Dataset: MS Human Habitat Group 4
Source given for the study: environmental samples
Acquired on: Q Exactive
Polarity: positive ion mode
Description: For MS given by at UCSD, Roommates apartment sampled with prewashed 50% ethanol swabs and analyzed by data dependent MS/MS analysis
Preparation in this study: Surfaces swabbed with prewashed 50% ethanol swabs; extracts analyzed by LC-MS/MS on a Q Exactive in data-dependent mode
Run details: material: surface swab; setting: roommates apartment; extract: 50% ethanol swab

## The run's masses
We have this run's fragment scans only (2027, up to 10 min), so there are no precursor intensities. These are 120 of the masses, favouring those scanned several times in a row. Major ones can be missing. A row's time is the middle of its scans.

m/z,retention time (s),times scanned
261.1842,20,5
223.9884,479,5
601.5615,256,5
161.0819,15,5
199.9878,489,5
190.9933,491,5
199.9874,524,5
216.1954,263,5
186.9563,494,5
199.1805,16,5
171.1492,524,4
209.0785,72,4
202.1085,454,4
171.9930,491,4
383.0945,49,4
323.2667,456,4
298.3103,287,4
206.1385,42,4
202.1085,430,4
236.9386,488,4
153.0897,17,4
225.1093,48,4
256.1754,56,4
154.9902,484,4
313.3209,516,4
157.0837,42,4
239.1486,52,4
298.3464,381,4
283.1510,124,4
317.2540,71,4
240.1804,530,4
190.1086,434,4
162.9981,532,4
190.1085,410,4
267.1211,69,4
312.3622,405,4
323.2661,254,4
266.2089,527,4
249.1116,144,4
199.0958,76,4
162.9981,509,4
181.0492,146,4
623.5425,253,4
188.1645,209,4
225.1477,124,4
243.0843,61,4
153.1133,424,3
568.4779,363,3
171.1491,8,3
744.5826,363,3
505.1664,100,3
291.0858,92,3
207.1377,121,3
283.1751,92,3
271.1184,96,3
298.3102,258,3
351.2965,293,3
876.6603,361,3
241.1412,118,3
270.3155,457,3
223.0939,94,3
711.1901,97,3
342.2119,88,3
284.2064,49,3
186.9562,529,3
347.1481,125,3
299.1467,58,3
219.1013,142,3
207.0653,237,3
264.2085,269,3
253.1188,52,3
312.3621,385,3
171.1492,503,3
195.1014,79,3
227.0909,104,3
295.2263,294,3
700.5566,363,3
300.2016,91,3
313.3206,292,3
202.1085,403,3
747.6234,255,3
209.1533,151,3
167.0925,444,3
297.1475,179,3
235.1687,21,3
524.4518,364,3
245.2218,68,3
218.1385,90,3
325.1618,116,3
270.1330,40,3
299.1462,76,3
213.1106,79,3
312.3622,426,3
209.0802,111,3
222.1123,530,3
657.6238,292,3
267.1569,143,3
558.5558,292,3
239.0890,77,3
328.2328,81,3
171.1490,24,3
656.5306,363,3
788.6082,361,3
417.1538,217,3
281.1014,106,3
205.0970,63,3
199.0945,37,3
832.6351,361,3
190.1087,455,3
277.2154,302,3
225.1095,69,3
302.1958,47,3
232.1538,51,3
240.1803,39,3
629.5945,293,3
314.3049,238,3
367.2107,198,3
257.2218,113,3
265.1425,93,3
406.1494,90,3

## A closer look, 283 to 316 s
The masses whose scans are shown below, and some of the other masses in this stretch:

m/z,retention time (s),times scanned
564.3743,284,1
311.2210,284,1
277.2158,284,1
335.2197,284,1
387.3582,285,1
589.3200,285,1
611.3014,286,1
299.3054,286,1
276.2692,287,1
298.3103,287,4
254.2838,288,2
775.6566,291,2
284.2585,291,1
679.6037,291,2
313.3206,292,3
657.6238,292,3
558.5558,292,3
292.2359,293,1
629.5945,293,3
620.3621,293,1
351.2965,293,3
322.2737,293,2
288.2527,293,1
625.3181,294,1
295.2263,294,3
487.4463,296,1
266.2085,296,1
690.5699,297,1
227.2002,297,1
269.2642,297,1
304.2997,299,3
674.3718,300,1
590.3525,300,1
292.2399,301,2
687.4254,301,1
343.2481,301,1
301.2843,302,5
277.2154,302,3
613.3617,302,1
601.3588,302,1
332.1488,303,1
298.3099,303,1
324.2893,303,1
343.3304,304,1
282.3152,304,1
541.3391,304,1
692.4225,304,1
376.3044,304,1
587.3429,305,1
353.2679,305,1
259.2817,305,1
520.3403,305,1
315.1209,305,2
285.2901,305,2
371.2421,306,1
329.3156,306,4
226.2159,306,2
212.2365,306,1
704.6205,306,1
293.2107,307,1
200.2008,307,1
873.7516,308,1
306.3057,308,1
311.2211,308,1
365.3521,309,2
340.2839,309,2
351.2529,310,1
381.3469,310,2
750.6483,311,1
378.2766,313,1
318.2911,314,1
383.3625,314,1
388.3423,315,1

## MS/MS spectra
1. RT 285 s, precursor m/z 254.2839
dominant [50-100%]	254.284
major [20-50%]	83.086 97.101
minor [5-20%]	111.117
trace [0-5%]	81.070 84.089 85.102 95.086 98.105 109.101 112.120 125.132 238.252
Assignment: Composition C17H36N+; not identified further.
Annotated peaks:
- 81.070 = C6H9+
- 83.086 = C6H11+ (loss of C11H25N)
- 85.102 = C6H13+ (loss of C11H23N)
- 95.086 = C7H11+
- 97.101 = C7H13+ (loss of C10H23N)
- 109.101 = C8H13+
- 111.117 = C8H15+ (loss of C9H21N)
- 125.132 = C9H17+ (loss of C8H19N)
- 238.252 = C16H32N+ (loss of CH4)
- 254.284 = C17H36N+ precursor

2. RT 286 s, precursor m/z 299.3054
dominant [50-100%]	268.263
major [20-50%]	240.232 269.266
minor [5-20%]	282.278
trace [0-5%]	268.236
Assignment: C18H39N2O+; most likely C18H38N2O as [M+H]+. No structure assigned.
Structure candidates for C18H38N2O [M+H]+, most likely first:
- N-[3-(methylamino)propyl]tetradecanamide, CCCCCCCCCCCCCC(=O)NCCCNC: 50%
- other: 50%
Annotated peaks:
- 240.232 = C15H30NO+ (loss of C3H9N)
- 268.263 = C17H34NO+ (loss of CH5N)
- 282.278 = C18H36NO+ (loss of NH3)

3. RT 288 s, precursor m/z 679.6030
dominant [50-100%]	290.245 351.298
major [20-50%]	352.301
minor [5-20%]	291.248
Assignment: Ion formula probably C38H80N4NaO4+. Another ion of the same compound would help confirm this.

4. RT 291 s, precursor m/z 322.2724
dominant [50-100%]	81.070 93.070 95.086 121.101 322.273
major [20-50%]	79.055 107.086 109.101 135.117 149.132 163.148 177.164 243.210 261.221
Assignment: Composition C20H36NO2+; not identified further.
Annotated peaks:
- 79.055 = C6H7+
- 81.070 = C6H9+
- 93.070 = C7H9+
- 95.086 = C7H11+
- 107.086 = C8H11+
- 109.101 = C8H13+
- 121.101 = C9H13+
- 135.117 = C10H15+ (loss of C10H21NO2)
- 149.132 = C11H17+ (loss of C9H19NO2)
- 163.148 = C12H19+ (loss of C8H17NO2)
- 177.164 = C13H21+ (loss of C7H15NO2)
- 243.210 = C18H27+
- 261.221 = C18H29O+ (loss of C2H7NO)
- 322.273 = C20H36NO2+ precursor

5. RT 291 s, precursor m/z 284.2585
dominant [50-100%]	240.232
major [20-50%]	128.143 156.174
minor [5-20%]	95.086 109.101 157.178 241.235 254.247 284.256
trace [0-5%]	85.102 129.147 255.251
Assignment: Ion formula probably C17H34NO2+.
Annotated peaks:
- 85.102 = C6H13+ (loss of C11H21NO2)
- 95.086 = C7H11+ (loss of C10H23NO2)
- 109.101 = C8H13+ (loss of C9H21NO2)
- 128.143 = C8H18N+ (loss of C9H16O2)
- 156.174 = C10H22N+ (loss of C7H12O2)
- 240.232 = C15H30NO+ (loss of C2H4O)
- 254.247 = C16H32NO+ (loss of CH2O)
- 284.256 = C17H34NO2+ precursor

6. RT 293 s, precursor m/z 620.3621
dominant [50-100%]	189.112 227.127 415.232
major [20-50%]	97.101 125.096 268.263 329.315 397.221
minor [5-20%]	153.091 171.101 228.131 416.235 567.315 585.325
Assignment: Composition C30H54NO12+; not identified further.
Annotated peaks:
- 97.101 = C7H13+
- 125.096 = C8H13O+
- 153.091 = C9H13O2+
- 171.101 = C9H15O3+
- 189.112 = C9H17O4+
- 227.127 = C12H19O4+
- 268.263 = C17H34NO+
- 397.221 = C21H33O7+
- 415.232 = C21H35O8+
- 567.315 = C30H47O10+ (loss of 2 H2O + NH3)
- 585.325 = C30H49O11+ (loss of H2O + NH3)

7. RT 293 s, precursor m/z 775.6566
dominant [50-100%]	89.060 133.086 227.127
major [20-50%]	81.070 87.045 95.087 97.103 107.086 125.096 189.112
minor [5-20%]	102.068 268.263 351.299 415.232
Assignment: Low-mass fragments fit 133.086 C6H13O3+, 125.096 C8H13O+, 107.086 C8H11+, 89.060 C4H9O2+, 87.045 C4H7O2+, 81.070 C6H9+. Commonly read as 133.086 (polyethylene glycol unit), 89.060 (polyethylene glycol unit), though other structures fit.

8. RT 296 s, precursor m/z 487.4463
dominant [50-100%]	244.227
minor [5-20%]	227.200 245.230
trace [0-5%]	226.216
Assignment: Composition C28H59N2O4+; not identified further.
Annotated peaks:
- 226.216 = C14H28NO+
- 227.200 = C14H27O2+
- 244.227 = C14H30NO2+

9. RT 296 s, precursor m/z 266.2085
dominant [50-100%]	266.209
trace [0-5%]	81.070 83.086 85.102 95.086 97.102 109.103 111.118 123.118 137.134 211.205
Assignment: [M+Na]+ of C14H29NO2; a weak lead is N-lauroylethanolamine, CCCCCCCCCCCC(=O)NCCO or something close to it. Another ion of the same compound would help confirm this.
Annotated peaks:
- 81.070 = C6H9+
- 83.086 = C6H11+ (loss of C8H18NNaO2)
- 85.102 = C6H13+ (loss of C8H16NNaO2)
- 95.086 = C7H11+
- 211.205 = C14H27O+ (loss of H2NNaO)
- 266.209 = C14H29NNaO2+ precursor

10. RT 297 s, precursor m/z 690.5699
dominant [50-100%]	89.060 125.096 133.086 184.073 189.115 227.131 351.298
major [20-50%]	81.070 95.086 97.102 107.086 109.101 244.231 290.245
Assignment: Low-mass fragments fit 133.086 C6H13O3+, 125.096 C8H13O+, 109.101 C8H13+, 107.086 C8H11+, 97.102 C7H13+, 95.086 C7H11+, 89.060 C4H9O2+, 81.070 C6H9+. Commonly read as 133.086 (polyethylene glycol unit), 89.060 (polyethylene glycol unit), though other structures fit.

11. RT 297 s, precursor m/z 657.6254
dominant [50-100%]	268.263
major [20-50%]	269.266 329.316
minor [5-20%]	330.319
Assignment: Ion formula probably C38H81N4O4+. Class: Fatty Acyls.
Annotated peaks:
- 268.263 = C17H34NO+
- 329.316 = C19H41N2O2+

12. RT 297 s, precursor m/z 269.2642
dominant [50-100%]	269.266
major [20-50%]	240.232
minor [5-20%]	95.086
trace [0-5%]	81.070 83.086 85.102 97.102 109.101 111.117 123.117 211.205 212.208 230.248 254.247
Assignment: Not annotated.

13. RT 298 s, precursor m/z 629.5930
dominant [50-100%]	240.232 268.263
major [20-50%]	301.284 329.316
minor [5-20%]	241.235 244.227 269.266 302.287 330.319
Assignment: Ion formula probably C36H77N4O4+. Another ion of the same compound would help confirm this.
Annotated peaks:
- 240.232 = C15H30NO+
- 244.227 = C14H30NO2+
- 268.263 = C17H34NO+
- 301.284 = C17H37N2O2+
- 329.316 = C19H41N2O2+

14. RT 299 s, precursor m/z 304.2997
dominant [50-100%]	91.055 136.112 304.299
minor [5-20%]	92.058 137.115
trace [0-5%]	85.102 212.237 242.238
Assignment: C21H38N+; most likely C21H38N as [M]+. No structure assigned.
Annotated peaks:
- 85.102 = C6H13+
- 91.055 = C7H7+
- 136.112 = C9H14N+ (loss of C12H24)
- 212.237 = C14H30N+ (loss of C7H8)
- 304.299 = C21H38N+ precursor

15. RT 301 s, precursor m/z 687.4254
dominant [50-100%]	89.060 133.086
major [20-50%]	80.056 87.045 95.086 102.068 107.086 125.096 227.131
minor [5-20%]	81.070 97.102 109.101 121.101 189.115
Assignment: Low-mass fragments fit 133.086 C6H13O3+, 125.096 C8H13O+, 121.101 C9H13+, 109.101 C8H13+, 107.086 C8H11+, 97.102 C7H13+, 95.086 C7H11+, 89.060 C4H9O2+, 87.045 C4H7O2+, 81.070 C6H9+. Commonly read as 133.086 (polyethylene glycol unit), 89.060 (polyethylene glycol unit), though other structures fit.

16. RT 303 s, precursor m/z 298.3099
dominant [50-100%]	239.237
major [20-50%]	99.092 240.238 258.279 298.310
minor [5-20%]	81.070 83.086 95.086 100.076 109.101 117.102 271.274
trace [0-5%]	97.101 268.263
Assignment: Composition C19H40NO+; not identified further.
Structure candidates for C19H40NO [M]+, most likely first:
- trimethyl(5-oxohexadecyl)azanium, CCCCCCCCCCCC(=O)CCCC[N+](C)(C)C: 32%
- other: 68%
Annotated peaks:
- 81.070 = C6H9+
- 83.086 = C6H11+
- 95.086 = C7H11+
- 97.101 = C7H13+
- 100.076 = C5H10NO+ (loss of C14H30)
- 109.101 = C8H13+
- 239.237 = C16H31O+ (loss of C3H9N)
- 258.279 = C16H36NO+ (loss of C3H4)
- 268.263 = C17H34NO+ (loss of C2H6)
- 298.310 = C19H40NO+ precursor

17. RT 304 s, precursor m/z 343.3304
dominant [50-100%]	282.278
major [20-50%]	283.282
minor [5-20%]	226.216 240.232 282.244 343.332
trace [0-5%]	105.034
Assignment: C20H43N2O2+; most likely C20H42N2O2 as [M+H]+. No structure assigned.
Annotated peaks:
- 226.216 = C14H28NO+ (loss of C6H15NO)
- 240.232 = C15H30NO+ (loss of C5H13NO)
- 282.278 = C18H36NO+ (loss of C2H7NO)
- 343.332 = C20H43N2O2+ precursor

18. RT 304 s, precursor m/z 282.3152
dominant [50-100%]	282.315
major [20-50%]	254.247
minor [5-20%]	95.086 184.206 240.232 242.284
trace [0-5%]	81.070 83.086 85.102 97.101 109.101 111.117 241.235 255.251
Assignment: Ion formula probably C19H40N+.

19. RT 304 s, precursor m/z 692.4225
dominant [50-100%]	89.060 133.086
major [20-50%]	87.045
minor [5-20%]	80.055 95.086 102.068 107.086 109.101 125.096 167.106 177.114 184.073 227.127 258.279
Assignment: Low-mass fragments fit 133.086 C6H13O3+, 125.096 C8H13O+, 109.101 C8H13+, 107.086 C8H11+, 95.086 C7H11+, 89.060 C4H9O2+, 87.045 C4H7O2+. Commonly read as 133.086 (polyethylene glycol unit), 89.060 (polyethylene glycol unit), though other structures fit. Ranked ion formulas (unconfirmed): C34H62NO13+ 0.09.

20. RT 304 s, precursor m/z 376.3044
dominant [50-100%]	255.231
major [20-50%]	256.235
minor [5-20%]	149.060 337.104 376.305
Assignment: Ranked ion formulas (unconfirmed): C20H42NO5+ 0.46.

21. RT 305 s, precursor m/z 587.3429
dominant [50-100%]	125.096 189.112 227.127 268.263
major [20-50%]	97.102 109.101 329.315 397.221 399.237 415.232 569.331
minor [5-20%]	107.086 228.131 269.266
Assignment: Ion formula probably C30H51O11+.
Annotated peaks:
- 97.102 = C7H13+
- 107.086 = C8H11+
- 109.101 = C8H13+
- 125.096 = C8H13O+
- 189.112 = C9H17O4+
- 227.127 = C12H19O4+
- 397.221 = C21H33O7+ (loss of C9H18O4)
- 399.237 = C21H35O7+ (loss of C9H16O4)
- 415.232 = C21H35O8+ (loss of C9H16O3)
- 569.331 = C30H49O10+ (loss of H2O)

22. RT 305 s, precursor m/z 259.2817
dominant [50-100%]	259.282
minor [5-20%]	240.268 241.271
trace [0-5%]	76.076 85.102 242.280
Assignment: Mass differences fit H2O to 241.271.

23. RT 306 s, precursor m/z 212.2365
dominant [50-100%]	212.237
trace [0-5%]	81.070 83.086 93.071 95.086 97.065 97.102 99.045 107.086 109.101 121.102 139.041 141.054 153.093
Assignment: Ion formula probably C14H30N+. May be an in-source fragment.

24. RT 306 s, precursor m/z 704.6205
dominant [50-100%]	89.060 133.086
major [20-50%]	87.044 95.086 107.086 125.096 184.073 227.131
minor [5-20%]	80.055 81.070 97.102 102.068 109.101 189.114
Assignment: Low-mass fragments fit 133.086 C6H13O3+, 125.096 C8H13O+, 109.101 C8H13+, 107.086 C8H11+, 97.102 C7H13+, 95.086 C7H11+, 89.060 C4H9O2+, 87.044 C4H7O2+, 81.070 C6H9+. Commonly read as 133.086 (polyethylene glycol unit), 89.060 (polyethylene glycol unit), though other structures fit.

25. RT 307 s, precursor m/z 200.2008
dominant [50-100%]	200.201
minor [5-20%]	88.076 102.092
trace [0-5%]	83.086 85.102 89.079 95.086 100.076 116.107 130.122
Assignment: Composition C12H26NO+; not identified further. Class: Fatty Acyls.
Annotated peaks:
- 83.086 = C6H11+ (loss of C6H15NO)
- 85.102 = C6H13+ (loss of C6H13NO)
- 88.076 = C4H10NO+ (loss of C8H16)
- 95.086 = C7H11+
- 100.076 = C5H10NO+ (loss of C7H16)
- 102.092 = C5H12NO+ (loss of C7H14)
- 116.107 = C6H14NO+ (loss of C6H12)
- 130.122 = C7H16NO+ (loss of C5H10)
- 200.201 = C12H26NO+ precursor

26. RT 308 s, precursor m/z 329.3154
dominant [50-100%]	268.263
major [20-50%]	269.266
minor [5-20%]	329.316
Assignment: [M+H]+ of C19H40N2O2; a weak lead is N,N-dimethyl-3-(tetradecanoylamino)propan-1-amine oxide, CCCCCCCCCCCCCC(=O)NCCC[N+](C)(C)[O-] or something close to it. Class: Fatty Acyls.
Annotated peaks:
- 268.263 = C17H34NO+ (loss of C2H7NO)
- 329.316 = C19H41N2O2+ precursor

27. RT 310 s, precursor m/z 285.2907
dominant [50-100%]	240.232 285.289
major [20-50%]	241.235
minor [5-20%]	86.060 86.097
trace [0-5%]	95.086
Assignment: [M+H]+ of C17H36N2O; probably N-[3-(Dimethylamino)propyl]dodecanamide, CCCCCCCCCCCC(=O)NCCCN(C)C or a near isomer.
Annotated peaks:
- 86.060 = C4H8NO+ (loss of C13H29N)
- 86.097 = C5H12N+ (loss of C12H25NO)
- 95.086 = C7H11+
- 240.232 = C15H30NO+ (loss of C2H7N)
- 285.289 = C17H37N2O+ precursor

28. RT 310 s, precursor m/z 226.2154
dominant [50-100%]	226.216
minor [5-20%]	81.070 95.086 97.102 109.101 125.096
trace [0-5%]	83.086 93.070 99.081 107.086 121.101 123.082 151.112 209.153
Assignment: Ion formula probably C14H28NO+. May be an in-source fragment.
Annotated peaks:
- 81.070 = C6H9+ (loss of C8H19NO)
- 83.086 = C6H11+ (loss of C8H17NO)
- 93.070 = C7H9+
- 95.086 = C7H11+ (loss of C7H17NO)
- 97.102 = C7H13+ (loss of C7H15NO)
- 99.081 = C6H11O+ (loss of C8H17N)
- 107.086 = C8H11+
- 109.101 = C8H13+ (loss of C6H15NO)
- 121.101 = C9H13+
- 125.096 = C8H13O+ (loss of C6H15N)
- 226.216 = C14H28NO+ precursor

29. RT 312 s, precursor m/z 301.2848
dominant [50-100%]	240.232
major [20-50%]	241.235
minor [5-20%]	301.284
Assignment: [M+H]+ of C17H36N2O2; probably lauramidopropyl dimethylamine oxide, CCCCCCCCCCCC(=O)NCCC[N+](C)(C)[O-] or a near isomer. Class: Fatty Acyls.
Annotated peaks:
- 240.232 = C15H30NO+ (loss of C2H7NO)
- 301.284 = C17H37N2O2+ precursor

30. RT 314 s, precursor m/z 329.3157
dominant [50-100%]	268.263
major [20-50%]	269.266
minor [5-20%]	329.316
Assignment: [M+H]+ of C19H40N2O2; a weak lead is N,N-dimethyl-3-(tetradecanoylamino)propan-1-amine oxide, CCCCCCCCCCCCCC(=O)NCCC[N+](C)(C)[O-] or something close to it.
Annotated peaks:
- 268.263 = C17H34NO+ (loss of C2H7NO)
- 329.316 = C19H41N2O2+ precursor

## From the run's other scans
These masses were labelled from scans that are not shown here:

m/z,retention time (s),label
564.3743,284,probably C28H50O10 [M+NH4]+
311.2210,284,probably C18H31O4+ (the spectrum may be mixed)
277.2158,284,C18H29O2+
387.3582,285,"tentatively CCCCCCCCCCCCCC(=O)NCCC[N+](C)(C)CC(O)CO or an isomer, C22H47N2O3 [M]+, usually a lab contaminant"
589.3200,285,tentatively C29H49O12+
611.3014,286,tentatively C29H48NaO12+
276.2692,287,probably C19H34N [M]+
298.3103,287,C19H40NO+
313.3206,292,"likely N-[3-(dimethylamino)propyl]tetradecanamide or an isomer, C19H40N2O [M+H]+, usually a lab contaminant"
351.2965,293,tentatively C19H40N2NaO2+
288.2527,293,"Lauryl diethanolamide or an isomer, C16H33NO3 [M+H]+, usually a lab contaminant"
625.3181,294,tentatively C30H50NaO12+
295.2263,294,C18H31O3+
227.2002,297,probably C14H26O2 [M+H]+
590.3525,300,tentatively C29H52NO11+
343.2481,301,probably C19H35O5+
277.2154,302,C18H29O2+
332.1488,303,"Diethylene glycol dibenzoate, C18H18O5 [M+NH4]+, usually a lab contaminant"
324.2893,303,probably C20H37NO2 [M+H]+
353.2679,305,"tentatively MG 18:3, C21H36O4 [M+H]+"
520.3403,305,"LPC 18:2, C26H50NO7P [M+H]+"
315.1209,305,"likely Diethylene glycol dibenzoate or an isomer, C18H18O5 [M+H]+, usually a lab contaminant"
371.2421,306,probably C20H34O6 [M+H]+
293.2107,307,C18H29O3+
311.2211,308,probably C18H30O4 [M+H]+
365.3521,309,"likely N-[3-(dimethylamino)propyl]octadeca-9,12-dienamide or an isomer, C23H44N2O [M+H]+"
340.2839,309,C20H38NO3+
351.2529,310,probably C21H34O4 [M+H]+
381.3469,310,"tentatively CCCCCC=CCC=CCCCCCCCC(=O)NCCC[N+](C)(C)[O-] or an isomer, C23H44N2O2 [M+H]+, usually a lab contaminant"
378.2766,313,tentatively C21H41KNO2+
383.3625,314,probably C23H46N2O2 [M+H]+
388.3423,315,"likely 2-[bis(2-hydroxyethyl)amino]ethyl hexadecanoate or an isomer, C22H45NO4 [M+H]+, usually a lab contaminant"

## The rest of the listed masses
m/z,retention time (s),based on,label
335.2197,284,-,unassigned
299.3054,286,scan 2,probably C18H38N2O [M+H]+
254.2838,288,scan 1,C17H36N+
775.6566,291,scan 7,unassigned
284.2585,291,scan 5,tentatively C17H34NO2+
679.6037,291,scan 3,tentatively C38H80N4NaO4+
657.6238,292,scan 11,tentatively C38H81N4O4+
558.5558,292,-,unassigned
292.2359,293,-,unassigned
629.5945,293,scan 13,tentatively C36H77N4O4+
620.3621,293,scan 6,C30H54NO12+
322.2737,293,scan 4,C20H36NO2+
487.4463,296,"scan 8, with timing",probably [2M+H]+ of the molecule that gives 266.2085 (tentatively N-lauroylethanolamine or an isomer)
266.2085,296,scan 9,"tentatively N-lauroylethanolamine or an isomer, C14H29NO2 [M+Na]+"
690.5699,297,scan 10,unassigned
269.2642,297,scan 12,unassigned
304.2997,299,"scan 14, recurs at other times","probably C21H38N [M]+ (perhaps background, or a peak's tail)"
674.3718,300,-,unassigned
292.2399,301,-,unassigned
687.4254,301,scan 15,unassigned
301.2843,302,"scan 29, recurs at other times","likely lauramidopropyl dimethylamine oxide or an isomer, C17H36N2O2 [M+H]+, usually a lab contaminant (perhaps background, or a peak's tail)"
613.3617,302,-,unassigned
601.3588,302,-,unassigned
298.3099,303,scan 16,C19H40NO+
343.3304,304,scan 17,probably C20H42N2O2 [M+H]+
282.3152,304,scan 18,tentatively C19H40N+
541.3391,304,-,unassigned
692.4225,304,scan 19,unassigned
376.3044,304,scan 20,unassigned
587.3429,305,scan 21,tentatively C30H51O11+
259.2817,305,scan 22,unassigned
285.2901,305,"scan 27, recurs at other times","likely N-[3-(Dimethylamino)propyl]dodecanamide or an isomer, C17H36N2O [M+H]+, usually a lab contaminant (perhaps background, or a peak's tail)"
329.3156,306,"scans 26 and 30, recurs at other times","tentatively N,N-dimethyl-3-(tetradecanoylamino)propan-1-amine oxide or an isomer, C19H40N2O2 [M+H]+, usually a lab contaminant (perhaps background, or a peak's tail)"
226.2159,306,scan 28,tentatively C14H28NO+
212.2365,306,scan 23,tentatively C14H30N+
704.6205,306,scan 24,unassigned
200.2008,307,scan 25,C12H26NO+
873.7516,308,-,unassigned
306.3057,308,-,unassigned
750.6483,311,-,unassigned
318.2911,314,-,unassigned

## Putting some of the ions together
- At 296 s, 2 masses probably come from one molecule, tentatively N-lauroylethanolamine or an isomer (C14H29NO2): 266.2085 [M+Na]+ and 487.4463 [2M+H]+.